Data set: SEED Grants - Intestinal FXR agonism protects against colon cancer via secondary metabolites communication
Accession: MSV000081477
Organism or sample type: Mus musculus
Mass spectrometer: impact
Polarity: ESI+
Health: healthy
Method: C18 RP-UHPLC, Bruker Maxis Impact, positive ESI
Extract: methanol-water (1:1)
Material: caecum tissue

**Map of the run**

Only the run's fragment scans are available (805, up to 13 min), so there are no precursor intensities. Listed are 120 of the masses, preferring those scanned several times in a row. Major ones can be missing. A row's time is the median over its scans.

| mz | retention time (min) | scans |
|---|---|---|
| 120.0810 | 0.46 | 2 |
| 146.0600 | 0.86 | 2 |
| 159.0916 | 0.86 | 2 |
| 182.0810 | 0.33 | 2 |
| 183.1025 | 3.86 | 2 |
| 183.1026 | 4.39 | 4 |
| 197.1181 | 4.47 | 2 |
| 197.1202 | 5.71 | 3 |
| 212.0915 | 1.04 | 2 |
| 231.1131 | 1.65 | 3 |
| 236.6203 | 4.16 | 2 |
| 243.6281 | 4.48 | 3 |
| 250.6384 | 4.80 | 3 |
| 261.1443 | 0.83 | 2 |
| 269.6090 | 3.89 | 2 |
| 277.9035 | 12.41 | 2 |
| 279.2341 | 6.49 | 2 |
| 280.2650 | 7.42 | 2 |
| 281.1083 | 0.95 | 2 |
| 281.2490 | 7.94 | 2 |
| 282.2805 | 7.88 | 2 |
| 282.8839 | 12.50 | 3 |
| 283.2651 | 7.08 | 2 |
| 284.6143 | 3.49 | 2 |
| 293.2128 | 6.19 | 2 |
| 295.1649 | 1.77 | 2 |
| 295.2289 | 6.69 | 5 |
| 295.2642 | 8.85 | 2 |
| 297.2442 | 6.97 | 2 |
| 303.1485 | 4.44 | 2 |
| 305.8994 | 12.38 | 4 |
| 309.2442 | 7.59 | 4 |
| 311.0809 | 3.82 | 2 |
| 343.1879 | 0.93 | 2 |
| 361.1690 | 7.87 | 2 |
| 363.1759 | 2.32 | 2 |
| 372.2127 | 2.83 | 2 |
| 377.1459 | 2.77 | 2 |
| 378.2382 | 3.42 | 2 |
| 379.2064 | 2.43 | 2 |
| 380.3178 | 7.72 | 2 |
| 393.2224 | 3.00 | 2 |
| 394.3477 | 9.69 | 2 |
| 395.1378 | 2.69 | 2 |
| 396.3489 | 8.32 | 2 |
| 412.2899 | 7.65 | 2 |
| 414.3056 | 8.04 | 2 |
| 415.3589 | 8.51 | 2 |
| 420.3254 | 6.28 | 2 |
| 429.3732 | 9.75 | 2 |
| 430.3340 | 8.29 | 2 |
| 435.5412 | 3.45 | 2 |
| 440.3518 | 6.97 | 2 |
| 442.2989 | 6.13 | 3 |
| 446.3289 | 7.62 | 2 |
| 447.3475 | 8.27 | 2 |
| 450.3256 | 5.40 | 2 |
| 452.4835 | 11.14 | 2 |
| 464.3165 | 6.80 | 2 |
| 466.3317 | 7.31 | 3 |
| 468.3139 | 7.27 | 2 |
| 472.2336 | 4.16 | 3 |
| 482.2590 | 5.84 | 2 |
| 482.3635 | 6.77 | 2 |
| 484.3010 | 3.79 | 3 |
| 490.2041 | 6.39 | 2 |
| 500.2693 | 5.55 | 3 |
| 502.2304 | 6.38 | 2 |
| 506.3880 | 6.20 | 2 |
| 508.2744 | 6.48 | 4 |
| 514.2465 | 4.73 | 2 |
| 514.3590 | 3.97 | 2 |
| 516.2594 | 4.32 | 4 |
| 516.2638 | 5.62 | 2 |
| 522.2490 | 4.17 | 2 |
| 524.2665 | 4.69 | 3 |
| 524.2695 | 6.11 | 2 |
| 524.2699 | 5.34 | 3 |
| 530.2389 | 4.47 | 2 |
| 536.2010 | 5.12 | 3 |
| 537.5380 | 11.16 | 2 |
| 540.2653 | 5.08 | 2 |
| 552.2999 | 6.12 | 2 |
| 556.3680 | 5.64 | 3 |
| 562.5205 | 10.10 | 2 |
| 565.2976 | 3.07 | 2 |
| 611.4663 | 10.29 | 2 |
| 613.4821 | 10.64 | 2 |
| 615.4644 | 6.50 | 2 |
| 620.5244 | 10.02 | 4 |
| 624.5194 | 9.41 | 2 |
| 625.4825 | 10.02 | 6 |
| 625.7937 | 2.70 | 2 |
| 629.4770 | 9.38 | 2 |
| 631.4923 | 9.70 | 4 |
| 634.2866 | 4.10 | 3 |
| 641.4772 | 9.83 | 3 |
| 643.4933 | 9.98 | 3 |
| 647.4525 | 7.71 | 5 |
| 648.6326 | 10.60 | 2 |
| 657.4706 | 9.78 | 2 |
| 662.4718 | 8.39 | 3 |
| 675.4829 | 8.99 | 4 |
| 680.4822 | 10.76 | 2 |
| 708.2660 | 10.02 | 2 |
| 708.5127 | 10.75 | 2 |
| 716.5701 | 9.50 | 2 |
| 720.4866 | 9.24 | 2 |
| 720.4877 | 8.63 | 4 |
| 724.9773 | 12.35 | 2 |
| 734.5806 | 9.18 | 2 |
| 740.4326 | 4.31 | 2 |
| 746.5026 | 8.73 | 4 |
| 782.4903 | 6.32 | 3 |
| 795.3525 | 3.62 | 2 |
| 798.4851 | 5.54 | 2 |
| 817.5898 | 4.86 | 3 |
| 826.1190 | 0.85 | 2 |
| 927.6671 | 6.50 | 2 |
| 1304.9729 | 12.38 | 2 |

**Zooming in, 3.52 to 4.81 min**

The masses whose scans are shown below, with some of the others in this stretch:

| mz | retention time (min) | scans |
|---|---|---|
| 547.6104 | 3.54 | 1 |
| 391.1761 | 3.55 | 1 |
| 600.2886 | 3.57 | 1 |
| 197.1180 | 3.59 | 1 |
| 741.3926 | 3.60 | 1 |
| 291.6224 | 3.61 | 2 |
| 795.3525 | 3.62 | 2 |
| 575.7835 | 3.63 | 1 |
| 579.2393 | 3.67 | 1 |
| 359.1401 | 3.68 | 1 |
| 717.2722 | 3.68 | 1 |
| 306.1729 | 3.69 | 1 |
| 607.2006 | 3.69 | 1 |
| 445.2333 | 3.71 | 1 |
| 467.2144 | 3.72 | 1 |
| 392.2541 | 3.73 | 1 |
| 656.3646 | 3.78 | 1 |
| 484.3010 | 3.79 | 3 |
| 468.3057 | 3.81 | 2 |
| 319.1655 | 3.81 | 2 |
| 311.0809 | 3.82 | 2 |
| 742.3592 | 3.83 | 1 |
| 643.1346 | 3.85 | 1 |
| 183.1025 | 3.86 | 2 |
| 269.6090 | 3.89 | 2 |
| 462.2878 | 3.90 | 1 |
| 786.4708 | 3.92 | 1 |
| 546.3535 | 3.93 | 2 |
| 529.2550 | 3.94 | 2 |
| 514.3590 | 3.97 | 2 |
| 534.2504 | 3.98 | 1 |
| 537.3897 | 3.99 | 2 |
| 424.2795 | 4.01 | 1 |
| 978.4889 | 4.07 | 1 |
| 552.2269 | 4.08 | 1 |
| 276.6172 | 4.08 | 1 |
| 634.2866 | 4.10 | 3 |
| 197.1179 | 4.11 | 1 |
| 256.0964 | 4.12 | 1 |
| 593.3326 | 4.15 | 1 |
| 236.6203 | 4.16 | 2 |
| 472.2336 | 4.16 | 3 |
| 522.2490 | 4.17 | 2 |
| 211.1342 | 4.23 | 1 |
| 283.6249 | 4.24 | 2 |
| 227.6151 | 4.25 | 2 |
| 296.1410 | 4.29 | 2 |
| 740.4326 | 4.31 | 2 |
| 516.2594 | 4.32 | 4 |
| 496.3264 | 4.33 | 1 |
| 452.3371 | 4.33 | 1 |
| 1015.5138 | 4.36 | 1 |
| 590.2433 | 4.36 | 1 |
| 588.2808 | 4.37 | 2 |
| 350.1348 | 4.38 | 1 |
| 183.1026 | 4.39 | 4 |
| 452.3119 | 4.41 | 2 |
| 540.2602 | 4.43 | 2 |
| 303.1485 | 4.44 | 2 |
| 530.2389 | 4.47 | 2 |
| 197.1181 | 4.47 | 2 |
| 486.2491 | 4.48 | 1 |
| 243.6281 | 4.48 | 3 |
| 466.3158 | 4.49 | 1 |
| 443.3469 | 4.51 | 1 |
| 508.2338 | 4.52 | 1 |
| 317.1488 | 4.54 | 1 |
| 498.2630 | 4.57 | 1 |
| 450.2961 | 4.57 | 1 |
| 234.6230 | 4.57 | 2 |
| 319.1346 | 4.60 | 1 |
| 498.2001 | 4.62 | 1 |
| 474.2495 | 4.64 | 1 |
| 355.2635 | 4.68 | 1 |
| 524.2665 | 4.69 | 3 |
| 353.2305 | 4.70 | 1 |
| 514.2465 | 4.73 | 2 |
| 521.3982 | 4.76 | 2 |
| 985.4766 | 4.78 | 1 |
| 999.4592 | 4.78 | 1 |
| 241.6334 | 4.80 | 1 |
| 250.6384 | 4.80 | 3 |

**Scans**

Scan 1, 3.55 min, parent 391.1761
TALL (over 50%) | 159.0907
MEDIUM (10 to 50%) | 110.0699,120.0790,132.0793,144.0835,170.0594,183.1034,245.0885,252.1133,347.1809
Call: [M+H]+ of C22H22N4O3; a weak lead is H-trp-trp-oh, NC(Cc1c[nH]c2ccccc12)C(=O)NC(Cc1c[nH]c2ccccc12)C(=O)O or something close to it. Likely class: Carboxylic acids and derivatives.
Fragment ions:
  252.1133 C15H14N3O+
  183.1034 C10H15O3+

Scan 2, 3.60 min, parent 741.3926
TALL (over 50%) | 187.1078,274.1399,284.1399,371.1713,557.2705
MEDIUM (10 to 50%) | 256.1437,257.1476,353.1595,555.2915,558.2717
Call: C36H53N8O9+; most likely C36H52N8O9 as [M+H]+. No structure assigned. Likely class: Polypeptides.
Ranked candidates for C36H52N8O9 [M+H]+:
  CCC(C)C(NC(=O)C(C)N)C(=O)N1CCCC1C(=O)NC(Cc1c[nH]c2ccccc12)C(=O)NC(CO)C(=O)N1CCCC1C(=O)NC(C)C(=O)O (in silico), p=0.12
  something else, p=0.88

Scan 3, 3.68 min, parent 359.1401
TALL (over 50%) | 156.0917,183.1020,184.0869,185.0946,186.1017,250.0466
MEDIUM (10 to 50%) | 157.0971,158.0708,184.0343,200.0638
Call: Formula candidates: C12H24N4NaO5S+, score 0.27.

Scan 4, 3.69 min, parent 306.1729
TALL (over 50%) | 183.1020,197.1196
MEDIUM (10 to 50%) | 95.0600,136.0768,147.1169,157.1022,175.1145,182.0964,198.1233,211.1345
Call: Unknown.

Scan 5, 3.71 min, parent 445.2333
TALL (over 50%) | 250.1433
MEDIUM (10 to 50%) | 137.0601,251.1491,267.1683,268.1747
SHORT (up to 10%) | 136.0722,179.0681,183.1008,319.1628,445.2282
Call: Tentatively JBIR-94, COc1cc(CCC(=O)NCCCCNC(=O)CCc2ccc(O)c(OC)c2)ccc1O (C24H32N2O6, [M+H]+). Likely class: Phenols.
Ranked candidates for C24H32N2O6 [M+H]+:
  JBIR-94, COc1cc(CCC(=O)NCCCCNC(=O)CCc2ccc(O)c(OC)c2)ccc1O, p=0.63
  something else, p=0.37
Fragment ions:
  268.1747 C11H26NO6+
  250.1433 C14H20NO3+
  183.1008 C10H15O3+
  179.0681 C5H11N2O5+
  137.0601 C8H9O2+

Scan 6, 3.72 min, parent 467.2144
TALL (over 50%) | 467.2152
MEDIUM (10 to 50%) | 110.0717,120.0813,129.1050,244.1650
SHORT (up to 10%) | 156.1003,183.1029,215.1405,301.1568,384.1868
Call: Appears at about the same time as scan 5, and together they fit one molecule, C24H32N2O6, as [M+H]+ there and [M+Na]+ here. Tentatively JBIR-94, COc1cc(CCC(=O)NCCCCNC(=O)CCc2ccc(O)c(OC)c2)ccc1O (C24H32N2O6, [M+Na]+). This ion alone may not settle the call.
Fragment ions:
  467.2152 precursor
  384.1868 C22H26NO5+
  183.1029 C10H15O3+
  156.1003 C6H15NNaO2+
  120.0813 C8H10N+

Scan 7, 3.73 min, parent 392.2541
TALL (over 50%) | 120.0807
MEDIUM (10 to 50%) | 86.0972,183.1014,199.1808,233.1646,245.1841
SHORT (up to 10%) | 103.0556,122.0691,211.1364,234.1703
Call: C21H34N3O4+; most likely C21H33N3O4 as [M+H]+. No structure assigned.
Ranked candidates for C21H33N3O4 [M+H]+:
  Phe-Leu-Ile, CCC(C)C(NC(=O)C(CC(C)C)NC(=O)C(N)Cc1ccccc1)C(=O)O, p=0.19
  Phe-Ile-Ile, CCC(C)C(NC(=O)C(NC(=O)C(N)Cc1ccccc1)C(C)CC)C(=O)O, p=0.15
  Phe-Leu-Leu, CC(C)CC(NC(=O)C(CC(C)C)NC(=O)C(N)Cc1ccccc1)C(=O)O, p=0.07
  Leu-Phe-Leu, CC(C)CC(N)C(=O)NC(Cc1ccccc1)C(=O)NC(CC(C)C)C(=O)O, p=0.06
  Phe-Ile-Leu, CCC(C)C(NC(=O)C(N)Cc1ccccc1)C(=O)NC(CC(C)C)C(=O)O, p=0.06
  something else, p=0.47
Fragment ions:
  233.1646 C14H21N2O+
  199.1808 C11H23N2O+
  120.0807 C8H10N+
  103.0556 C8H7+
  86.0972 C5H12N+

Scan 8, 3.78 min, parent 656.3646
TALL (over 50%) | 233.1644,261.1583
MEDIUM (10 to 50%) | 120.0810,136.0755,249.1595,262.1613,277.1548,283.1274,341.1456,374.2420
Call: C34H50N5O8+; most likely C34H49N5O8 as [M+H]+. No structure assigned.
Ranked candidates for C34H49N5O8 [M+H]+:
  CC(C)CC(NC(=O)C(N)Cc1ccccc1)C(=O)NC(CC(C)C)C(=O)NC(Cc1ccc(O)cc1)C(=O)NC(C(=O)O)C(C)O (in silico), p=0.11
  something else, p=0.89
Fragment ions:
  341.1456 C14H21N4O6+
  261.1583 C10H21N4O4+
  136.0755 C8H10NO+
  120.0810 C8H10N+

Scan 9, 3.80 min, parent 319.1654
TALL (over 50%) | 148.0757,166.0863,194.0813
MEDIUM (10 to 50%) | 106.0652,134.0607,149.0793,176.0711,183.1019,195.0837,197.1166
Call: C17H23N2O4+; most likely C17H22N2O4 as [M+H]+. No structure assigned.
Fragment ions:
  197.1166 C11H17O3+
  194.0813 C10H12NO3+
  183.1019 C10H15O3+
  176.0711 C10H10NO2+
  166.0863 C9H12NO2+
  148.0757 C9H10NO+
  134.0607 C8H8NO+
  106.0652 C7H8N+

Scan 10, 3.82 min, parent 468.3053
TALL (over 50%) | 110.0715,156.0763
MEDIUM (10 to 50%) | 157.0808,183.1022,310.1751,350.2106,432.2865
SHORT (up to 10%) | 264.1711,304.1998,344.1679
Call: Best ion formula, uncertain: C24H42N3O6+. A better scan would help confirm this.
Fragment ions:
  432.2865 C24H38N3O4+
  310.1751 C15H24N3O4+
  264.1711 C14H22N3O2+
  183.1022 C10H15O3+
  156.0763 C6H10N3O2+
  110.0715 C5H8N3+

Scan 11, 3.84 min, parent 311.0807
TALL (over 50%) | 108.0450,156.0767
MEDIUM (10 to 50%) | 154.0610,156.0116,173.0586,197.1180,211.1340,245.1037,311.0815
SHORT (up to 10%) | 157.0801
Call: [M+H]+ of C12H14N4O4S, probably Sulfadimethoxine, COc1cc(NS(=O)(=O)c2ccc(N)cc2)nc(OC)n1. Likely class: Benzene and substituted derivatives.
Ranked candidates for C12H14N4O4S [M+H]+:
  Sulfadimethoxine, COc1cc(NS(=O)(=O)c2ccc(N)cc2)nc(OC)n1, p=0.76
  sulphamoprine, COc1cc(OC)nc(NS(=O)(=O)c2ccc(N)cc2)n1, p=0.09
  Sulfadoxine, COc1ncnc(NS(=O)(=O)c2ccc(N)cc2)c1OC, p=0.05
  something else, p=0.10
Fragment ions:
  311.0815 precursor
  245.1037 C12H13N4O2+
  156.0767 C6H10N3O2+ (*Nc1cc(OC)nc(OC)n1)
  156.0116 C6H6NO2S+ (*S(=O)(=O)c1ccc(N)cc1)
  154.0610 C6H8N3O2+ (*Nc1cc(OC)nc(OC)n1)
  108.0450 C6H6NO+

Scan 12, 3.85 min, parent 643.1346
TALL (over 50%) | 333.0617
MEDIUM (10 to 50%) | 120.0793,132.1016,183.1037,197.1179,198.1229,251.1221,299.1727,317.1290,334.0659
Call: Comes out with scan 11, and together they fit one molecule, C12H14N4O4S, as [M+H]+ there and [2M+Na]+ here. That would make the ion C24H28N8NaO8S2+.
Fragment ions:
  120.0793 C6H11NNa+

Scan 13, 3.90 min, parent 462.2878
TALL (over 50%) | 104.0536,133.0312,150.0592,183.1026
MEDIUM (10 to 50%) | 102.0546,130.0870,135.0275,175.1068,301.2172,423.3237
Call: Best ion formula, uncertain: C23H44NO6S+. A better scan would help confirm this.
Fragment ions:
  301.2172 C20H29O2+
  183.1026 C10H15O3+
  150.0592 C5H12NO2S+
  135.0275 C8H7S+
  133.0312 C5H9O2S+
  130.0870 C6H12NO2+
  104.0536 C4H10NS+
  102.0546 C4H8NO2+

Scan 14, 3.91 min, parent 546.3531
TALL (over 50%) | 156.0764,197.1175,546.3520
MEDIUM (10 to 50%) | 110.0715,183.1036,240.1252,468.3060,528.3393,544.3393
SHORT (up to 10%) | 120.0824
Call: Best ion formula, uncertain: C30H48N3O6+.
Fragment ions:
  546.3520 precursor
  468.3060 C24H42N3O6+
  240.1252 C12H18NO4+
  197.1175 C11H17O3+
  183.1036 C10H15O3+
  156.0764 C6H10N3O2+
  120.0824 C8H10N+
  110.0715 C5H8N3+

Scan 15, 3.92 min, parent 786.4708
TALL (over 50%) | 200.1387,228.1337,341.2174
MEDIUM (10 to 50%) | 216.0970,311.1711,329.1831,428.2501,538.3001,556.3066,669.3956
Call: C35H64N9O11+; most likely C35H63N9O11 as [M+H]+. No structure assigned.

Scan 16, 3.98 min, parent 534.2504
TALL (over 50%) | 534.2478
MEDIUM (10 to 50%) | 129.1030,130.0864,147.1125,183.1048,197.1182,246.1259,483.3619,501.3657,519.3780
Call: Fragments with one fitting formula: 147.1125 C6H15N2O2+.

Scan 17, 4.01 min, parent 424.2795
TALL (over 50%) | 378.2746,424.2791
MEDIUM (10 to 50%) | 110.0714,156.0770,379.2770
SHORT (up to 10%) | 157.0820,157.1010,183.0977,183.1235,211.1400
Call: C22H38N3O5+; most likely C22H37N3O5 as [M+H]+. No structure assigned. Likely class: Carboxylic acids and derivatives.
Ranked candidates for C22H37N3O5 [M+H]+:
  O=C(O)CCCCCCCCCCCCCCC(=O)NC(Cc1cnc[nH]1)C(=O)O (in silico), p=0.20
  something else, p=0.80
Fragment ions:
  424.2791 precursor
  378.2746 C21H36N3O3+
  183.0977 C5H15N2O5+
  157.1010 C12H13+
  156.0770 C6H10N3O2+
  110.0714 C5H8N3+

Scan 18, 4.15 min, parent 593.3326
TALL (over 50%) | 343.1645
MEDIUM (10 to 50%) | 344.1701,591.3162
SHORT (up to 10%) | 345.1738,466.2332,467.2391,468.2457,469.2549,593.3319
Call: C33H45N4O6+; most likely C33H44N4O6 as [M+H]+. No structure assigned. Likely class: Tetrapyrroles and derivatives. A better scan would help confirm this.
Ranked candidates for C33H44N4O6 [M+H]+:
  CCC1=C(C)C(=O)NC1CC1=NC(=Cc2[nH]c(CC3NC(=O)C(CC)C3C)c(C)c2CCC(=O)O)C(CCC(=O)O)=C1C (in silico), p=0.10
  CCC=C(C)C(Cc1[nH]c(C=C2N=C(CC3NC(=O)C(C)=C3CC)C(C)=C2CCC(=O)O)c(CCC(=O)O)c1C)NC=O, p=0.03
  something else, p=0.87
Fragment ions:
  593.3319 precursor
  469.2549 C30H33N2O3+
  467.2391 C30H31N2O3+
  466.2332 C26H32N3O5+

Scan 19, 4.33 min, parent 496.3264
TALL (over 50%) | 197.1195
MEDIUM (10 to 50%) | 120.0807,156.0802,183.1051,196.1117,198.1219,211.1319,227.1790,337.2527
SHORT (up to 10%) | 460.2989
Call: C27H46NO7+; most likely C27H45NO7 as [M+H]+. No structure assigned. A better scan would help confirm this.
Ranked candidates for C27H45NO7 [M+H]+:
  Ser-aMCA, CC(CCC(=O)NC(CO)C(=O)O)C1CCC2C3C(O)C(O)C4CC(O)CCC4(C)C3CCC12C (in silico), p=0.06
  Ser-CA, CC(CCC(=O)NC(CO)C(=O)O)C1CCC2C3C(O)CC4CC(O)CCC4(C)C3CC(O)C12C, p=0.04
  something else, p=0.90
Fragment ions:
  337.2527 C24H33O+
  227.1790 C17H23+
  211.1319 C12H19O3+
  197.1195 C11H17O3+
  196.1117 C14H14N+
  156.0802 C11H10N+
  120.0807 C8H10N+

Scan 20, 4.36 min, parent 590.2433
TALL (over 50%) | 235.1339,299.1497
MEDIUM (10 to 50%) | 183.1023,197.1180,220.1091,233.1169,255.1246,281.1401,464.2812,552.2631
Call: Formula candidates: C33H36NO9+, score 0.65; C30H40NO9S+, score 0.29. If right, neutral C33H35NO9, [M+H]+. If C33H36NO9+: assigned product ions: 299.1497 C15H23O6+, 281.1401 C15H21O5+, 255.1246 C13H19O5+, 235.1339 C14H19O3+, 233.1169 C14H17O3+, 197.1180 C11H17O3+, 183.1023 C10H15O3+.

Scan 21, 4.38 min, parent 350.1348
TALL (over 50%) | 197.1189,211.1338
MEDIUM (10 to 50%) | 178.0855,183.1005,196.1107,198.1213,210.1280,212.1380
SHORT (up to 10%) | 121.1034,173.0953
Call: Fragments with one fitting formula: 121.1034 C9H13+.

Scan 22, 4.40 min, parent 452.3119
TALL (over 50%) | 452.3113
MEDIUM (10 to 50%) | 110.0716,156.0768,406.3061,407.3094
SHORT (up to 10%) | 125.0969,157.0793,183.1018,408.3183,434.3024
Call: C24H42N3O5+; most likely C24H41N3O5 as [M+H]+. No structure assigned.
Ranked candidates for C24H41N3O5 [M+H]+:
  O=C(O)CCCCCCCCCCCCCCCCC(=O)NC(Cc1cnc[nH]1)C(=O)O (in silico), p=0.12
  O=C(CCCCCCCC1OC1CCCCCCCCO)NC(Cc1cnc[nH]1)C(=O)O (in silico), p=0.04
  something else, p=0.84
Fragment ions:
  452.3113 precursor
  434.3024 C24H40N3O4+
  406.3061 C23H40N3O3+
  183.1018 C10H15O3+
  156.0768 C6H10N3O2+
  125.0969 C8H13O+
  110.0716 C5H8N3+

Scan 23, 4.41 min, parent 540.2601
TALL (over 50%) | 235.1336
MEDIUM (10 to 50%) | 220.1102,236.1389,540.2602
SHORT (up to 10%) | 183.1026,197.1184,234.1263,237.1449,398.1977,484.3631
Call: Formula candidates: C25H38N3O10+, score 0.10.

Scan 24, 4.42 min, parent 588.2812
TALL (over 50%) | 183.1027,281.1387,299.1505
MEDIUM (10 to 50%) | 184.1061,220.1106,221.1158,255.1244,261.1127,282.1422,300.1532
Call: Formula candidates: C29H43NNaO10+, score 0.13.

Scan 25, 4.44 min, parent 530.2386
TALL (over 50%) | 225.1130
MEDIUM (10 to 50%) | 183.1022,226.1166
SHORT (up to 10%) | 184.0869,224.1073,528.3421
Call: Formula candidates: C26H37NNaO9+, score 0.09.

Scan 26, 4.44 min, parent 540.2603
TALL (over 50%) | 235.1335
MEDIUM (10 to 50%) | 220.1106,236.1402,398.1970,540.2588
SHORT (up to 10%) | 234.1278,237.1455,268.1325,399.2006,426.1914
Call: Formula candidates: C28H39NNaO8+, score 0.09.

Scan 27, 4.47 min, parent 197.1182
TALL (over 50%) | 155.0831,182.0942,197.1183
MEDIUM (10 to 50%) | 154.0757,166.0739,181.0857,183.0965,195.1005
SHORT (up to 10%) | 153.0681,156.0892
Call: Best ion formula, uncertain: C14H14N+. The selected precursor is its M+1 isotope peak.

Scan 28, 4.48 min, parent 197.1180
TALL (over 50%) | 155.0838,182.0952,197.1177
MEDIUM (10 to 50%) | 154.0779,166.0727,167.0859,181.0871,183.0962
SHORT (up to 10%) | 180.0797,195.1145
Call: Best ion formula, uncertain: C14H14N+. The selected precursor is its M+1 isotope peak.

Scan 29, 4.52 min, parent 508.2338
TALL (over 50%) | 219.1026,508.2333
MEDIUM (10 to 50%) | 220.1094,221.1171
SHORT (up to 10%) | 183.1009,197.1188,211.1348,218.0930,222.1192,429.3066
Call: Formula candidates: C22H39NO10P+, score 0.13.

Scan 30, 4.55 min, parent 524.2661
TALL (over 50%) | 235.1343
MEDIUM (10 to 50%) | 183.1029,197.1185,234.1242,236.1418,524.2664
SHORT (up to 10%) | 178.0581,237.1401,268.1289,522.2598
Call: Best ion formula, uncertain: C30H38NO7+.
Fragment ions:
  235.1343 C14H19O3+
  197.1185 C11H17O3+
  183.1029 C10H15O3+

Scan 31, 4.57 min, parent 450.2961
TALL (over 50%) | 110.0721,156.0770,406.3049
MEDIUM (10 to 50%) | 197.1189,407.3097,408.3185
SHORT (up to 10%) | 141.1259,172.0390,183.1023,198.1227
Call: Best ion formula, uncertain: C24H40N3O5+.
Fragment ions:
  406.3049 C23H40N3O3+
  197.1189 C11H17O3+
  183.1023 C10H15O3+
  172.0390 C10H6NO2+
  156.0770 C6H10N3O2+
  110.0721 C5H8N3+

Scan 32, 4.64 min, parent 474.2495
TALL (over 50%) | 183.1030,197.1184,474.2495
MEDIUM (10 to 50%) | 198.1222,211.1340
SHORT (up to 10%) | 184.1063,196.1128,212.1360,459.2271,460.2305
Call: Formula candidates: C24H37NNaO7+, score 0.17.

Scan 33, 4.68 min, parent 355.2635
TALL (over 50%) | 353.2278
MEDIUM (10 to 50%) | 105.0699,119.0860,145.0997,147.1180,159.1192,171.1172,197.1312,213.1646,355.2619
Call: Best ion formula, uncertain: C24H35O2+.

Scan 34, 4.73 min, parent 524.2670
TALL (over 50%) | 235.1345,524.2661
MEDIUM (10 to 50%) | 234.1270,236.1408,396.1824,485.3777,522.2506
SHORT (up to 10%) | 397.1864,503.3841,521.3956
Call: Formula candidates: C30H38NO7+, score 0.18.

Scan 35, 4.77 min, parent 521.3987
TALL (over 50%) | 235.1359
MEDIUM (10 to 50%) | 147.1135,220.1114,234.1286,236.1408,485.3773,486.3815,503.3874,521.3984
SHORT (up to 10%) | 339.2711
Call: Best ion formula, uncertain: C30H53N2O5+. A better scan would help confirm this.
Ranked candidates for C30H52N2O5 [M+H]+:
  Lys-CDCA, CC(CCC(=O)NC(CCCCN)C(=O)O)C1CCC2C3C(O)CC4CC(O)CCC4(C)C3CCC12C, p=0.05
  CCCNC(=O)CCNC(=O)CCC(C)C1CCC2C3C(O)CC4CC(O)CCC4(C)C3CC(O)C12C, p=0.05
  CC(CCC(=O)NCCCCCC(=O)NO)C1CCC2C3C(O)CC4CC(O)CCC4(C)C3CCC12C, p=0.04
  CC(CCC(=O)NCCCCC(N)C(=O)O)C1CCC2C3CC(O)C4CC(O)CCC4(C)C3CCC12C (in silico), p=0.04
  something else, p=0.82
Fragment ions:
  521.3984 precursor
  503.3874 C30H51N2O4+
  485.3773 C30H49N2O3+
  235.1359 C14H19O3+
  234.1286 C17H16N+
  147.1135 C6H15N2O2+

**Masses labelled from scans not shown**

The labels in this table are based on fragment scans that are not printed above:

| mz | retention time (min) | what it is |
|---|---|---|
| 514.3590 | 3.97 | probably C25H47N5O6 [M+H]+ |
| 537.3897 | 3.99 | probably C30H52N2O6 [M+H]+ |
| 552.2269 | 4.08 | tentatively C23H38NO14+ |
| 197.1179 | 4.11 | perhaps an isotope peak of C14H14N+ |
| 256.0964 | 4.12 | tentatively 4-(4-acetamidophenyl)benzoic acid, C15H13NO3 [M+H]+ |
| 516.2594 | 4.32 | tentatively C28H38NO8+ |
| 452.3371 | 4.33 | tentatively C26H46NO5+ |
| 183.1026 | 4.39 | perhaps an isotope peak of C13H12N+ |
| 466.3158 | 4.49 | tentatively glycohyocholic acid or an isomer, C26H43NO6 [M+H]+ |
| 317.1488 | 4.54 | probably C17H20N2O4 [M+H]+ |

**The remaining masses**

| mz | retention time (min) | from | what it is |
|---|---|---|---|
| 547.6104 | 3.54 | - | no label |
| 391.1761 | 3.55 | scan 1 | tentatively H-trp-trp-oh or an isomer, C22H22N4O3 [M+H]+ |
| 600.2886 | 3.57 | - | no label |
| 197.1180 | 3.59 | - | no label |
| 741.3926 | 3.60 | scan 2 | probably C36H52N8O9 [M+H]+ |
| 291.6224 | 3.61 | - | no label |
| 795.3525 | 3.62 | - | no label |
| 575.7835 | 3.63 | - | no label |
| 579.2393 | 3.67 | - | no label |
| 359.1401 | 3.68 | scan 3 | no label |
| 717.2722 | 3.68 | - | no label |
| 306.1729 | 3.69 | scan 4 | no label |
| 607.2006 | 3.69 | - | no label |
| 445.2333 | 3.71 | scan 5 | tentatively JBIR-94, C24H32N2O6 [M+H]+ |
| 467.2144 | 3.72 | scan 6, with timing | probably [M+Na]+ of the molecule that gives 445.2333 (tentatively JBIR-94) |
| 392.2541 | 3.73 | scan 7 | probably C21H33N3O4 [M+H]+ |
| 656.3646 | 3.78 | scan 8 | probably C34H49N5O8 [M+H]+ |
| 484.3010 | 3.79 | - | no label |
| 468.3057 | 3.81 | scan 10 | tentatively C24H42N3O6+ |
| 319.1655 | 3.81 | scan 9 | probably C17H22N2O4 [M+H]+ |
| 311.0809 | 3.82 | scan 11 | likely Sulfadimethoxine, C12H14N4O4S [M+H]+, often an added standard |
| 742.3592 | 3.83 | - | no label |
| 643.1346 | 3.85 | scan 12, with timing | probably [2M+Na]+ of the molecule that gives 311.0809 (likely Sulfadimethoxine), often an added standard |
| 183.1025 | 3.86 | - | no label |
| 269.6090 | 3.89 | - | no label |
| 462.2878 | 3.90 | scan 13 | tentatively C23H44NO6S+ |
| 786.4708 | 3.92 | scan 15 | probably C35H63N9O11 [M+H]+ |
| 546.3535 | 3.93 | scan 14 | tentatively C30H48N3O6+ |
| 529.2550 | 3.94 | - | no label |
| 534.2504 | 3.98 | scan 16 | no label |
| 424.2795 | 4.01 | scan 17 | probably C22H37N3O5 [M+H]+ |
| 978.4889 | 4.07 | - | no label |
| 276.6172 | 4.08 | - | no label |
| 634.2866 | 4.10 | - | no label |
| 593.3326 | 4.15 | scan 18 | probably C33H44N4O6 [M+H]+ |
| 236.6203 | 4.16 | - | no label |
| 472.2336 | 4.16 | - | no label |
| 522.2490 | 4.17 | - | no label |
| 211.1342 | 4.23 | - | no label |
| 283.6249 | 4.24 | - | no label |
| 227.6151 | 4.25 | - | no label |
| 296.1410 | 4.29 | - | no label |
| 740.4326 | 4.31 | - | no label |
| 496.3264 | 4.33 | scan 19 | probably C27H45NO7 [M+H]+ |
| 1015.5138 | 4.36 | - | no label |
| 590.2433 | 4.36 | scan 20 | no label |
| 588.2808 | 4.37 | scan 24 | no label |
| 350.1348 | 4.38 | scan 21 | no label |
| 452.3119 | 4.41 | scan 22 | probably C24H41N3O5 [M+H]+ |
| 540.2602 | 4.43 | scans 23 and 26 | no label |
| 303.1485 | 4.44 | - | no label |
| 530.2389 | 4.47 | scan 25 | no label |
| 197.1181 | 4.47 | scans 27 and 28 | perhaps an isotope peak of C14H14N+ |
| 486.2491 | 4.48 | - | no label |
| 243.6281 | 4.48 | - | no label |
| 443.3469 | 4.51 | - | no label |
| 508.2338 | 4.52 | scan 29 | no label |
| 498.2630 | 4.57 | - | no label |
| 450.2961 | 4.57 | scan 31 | tentatively C24H40N3O5+ |
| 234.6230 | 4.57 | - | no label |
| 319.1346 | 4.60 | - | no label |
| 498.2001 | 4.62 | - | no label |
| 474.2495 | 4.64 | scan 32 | no label |
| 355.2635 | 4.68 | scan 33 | tentatively C24H35O2+ |
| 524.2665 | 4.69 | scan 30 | tentatively C30H38NO7+ |
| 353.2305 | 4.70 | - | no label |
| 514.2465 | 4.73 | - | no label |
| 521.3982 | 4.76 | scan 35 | tentatively C30H53N2O5+ |
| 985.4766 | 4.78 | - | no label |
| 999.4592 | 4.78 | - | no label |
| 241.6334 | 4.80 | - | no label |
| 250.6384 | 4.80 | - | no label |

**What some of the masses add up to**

- At 3.71 min, 2 masses probably come from one molecule, tentatively JBIR-94 (C24H32N2O6): 445.2333 [M+H]+ and 467.2144 [M+Na]+.
- At 3.82 min, 2 masses probably come from one molecule, likely Sulfadimethoxine (C12H14N4O4S), often an added standard: 311.0809 [M+H]+ and 643.1346 [2M+Na]+.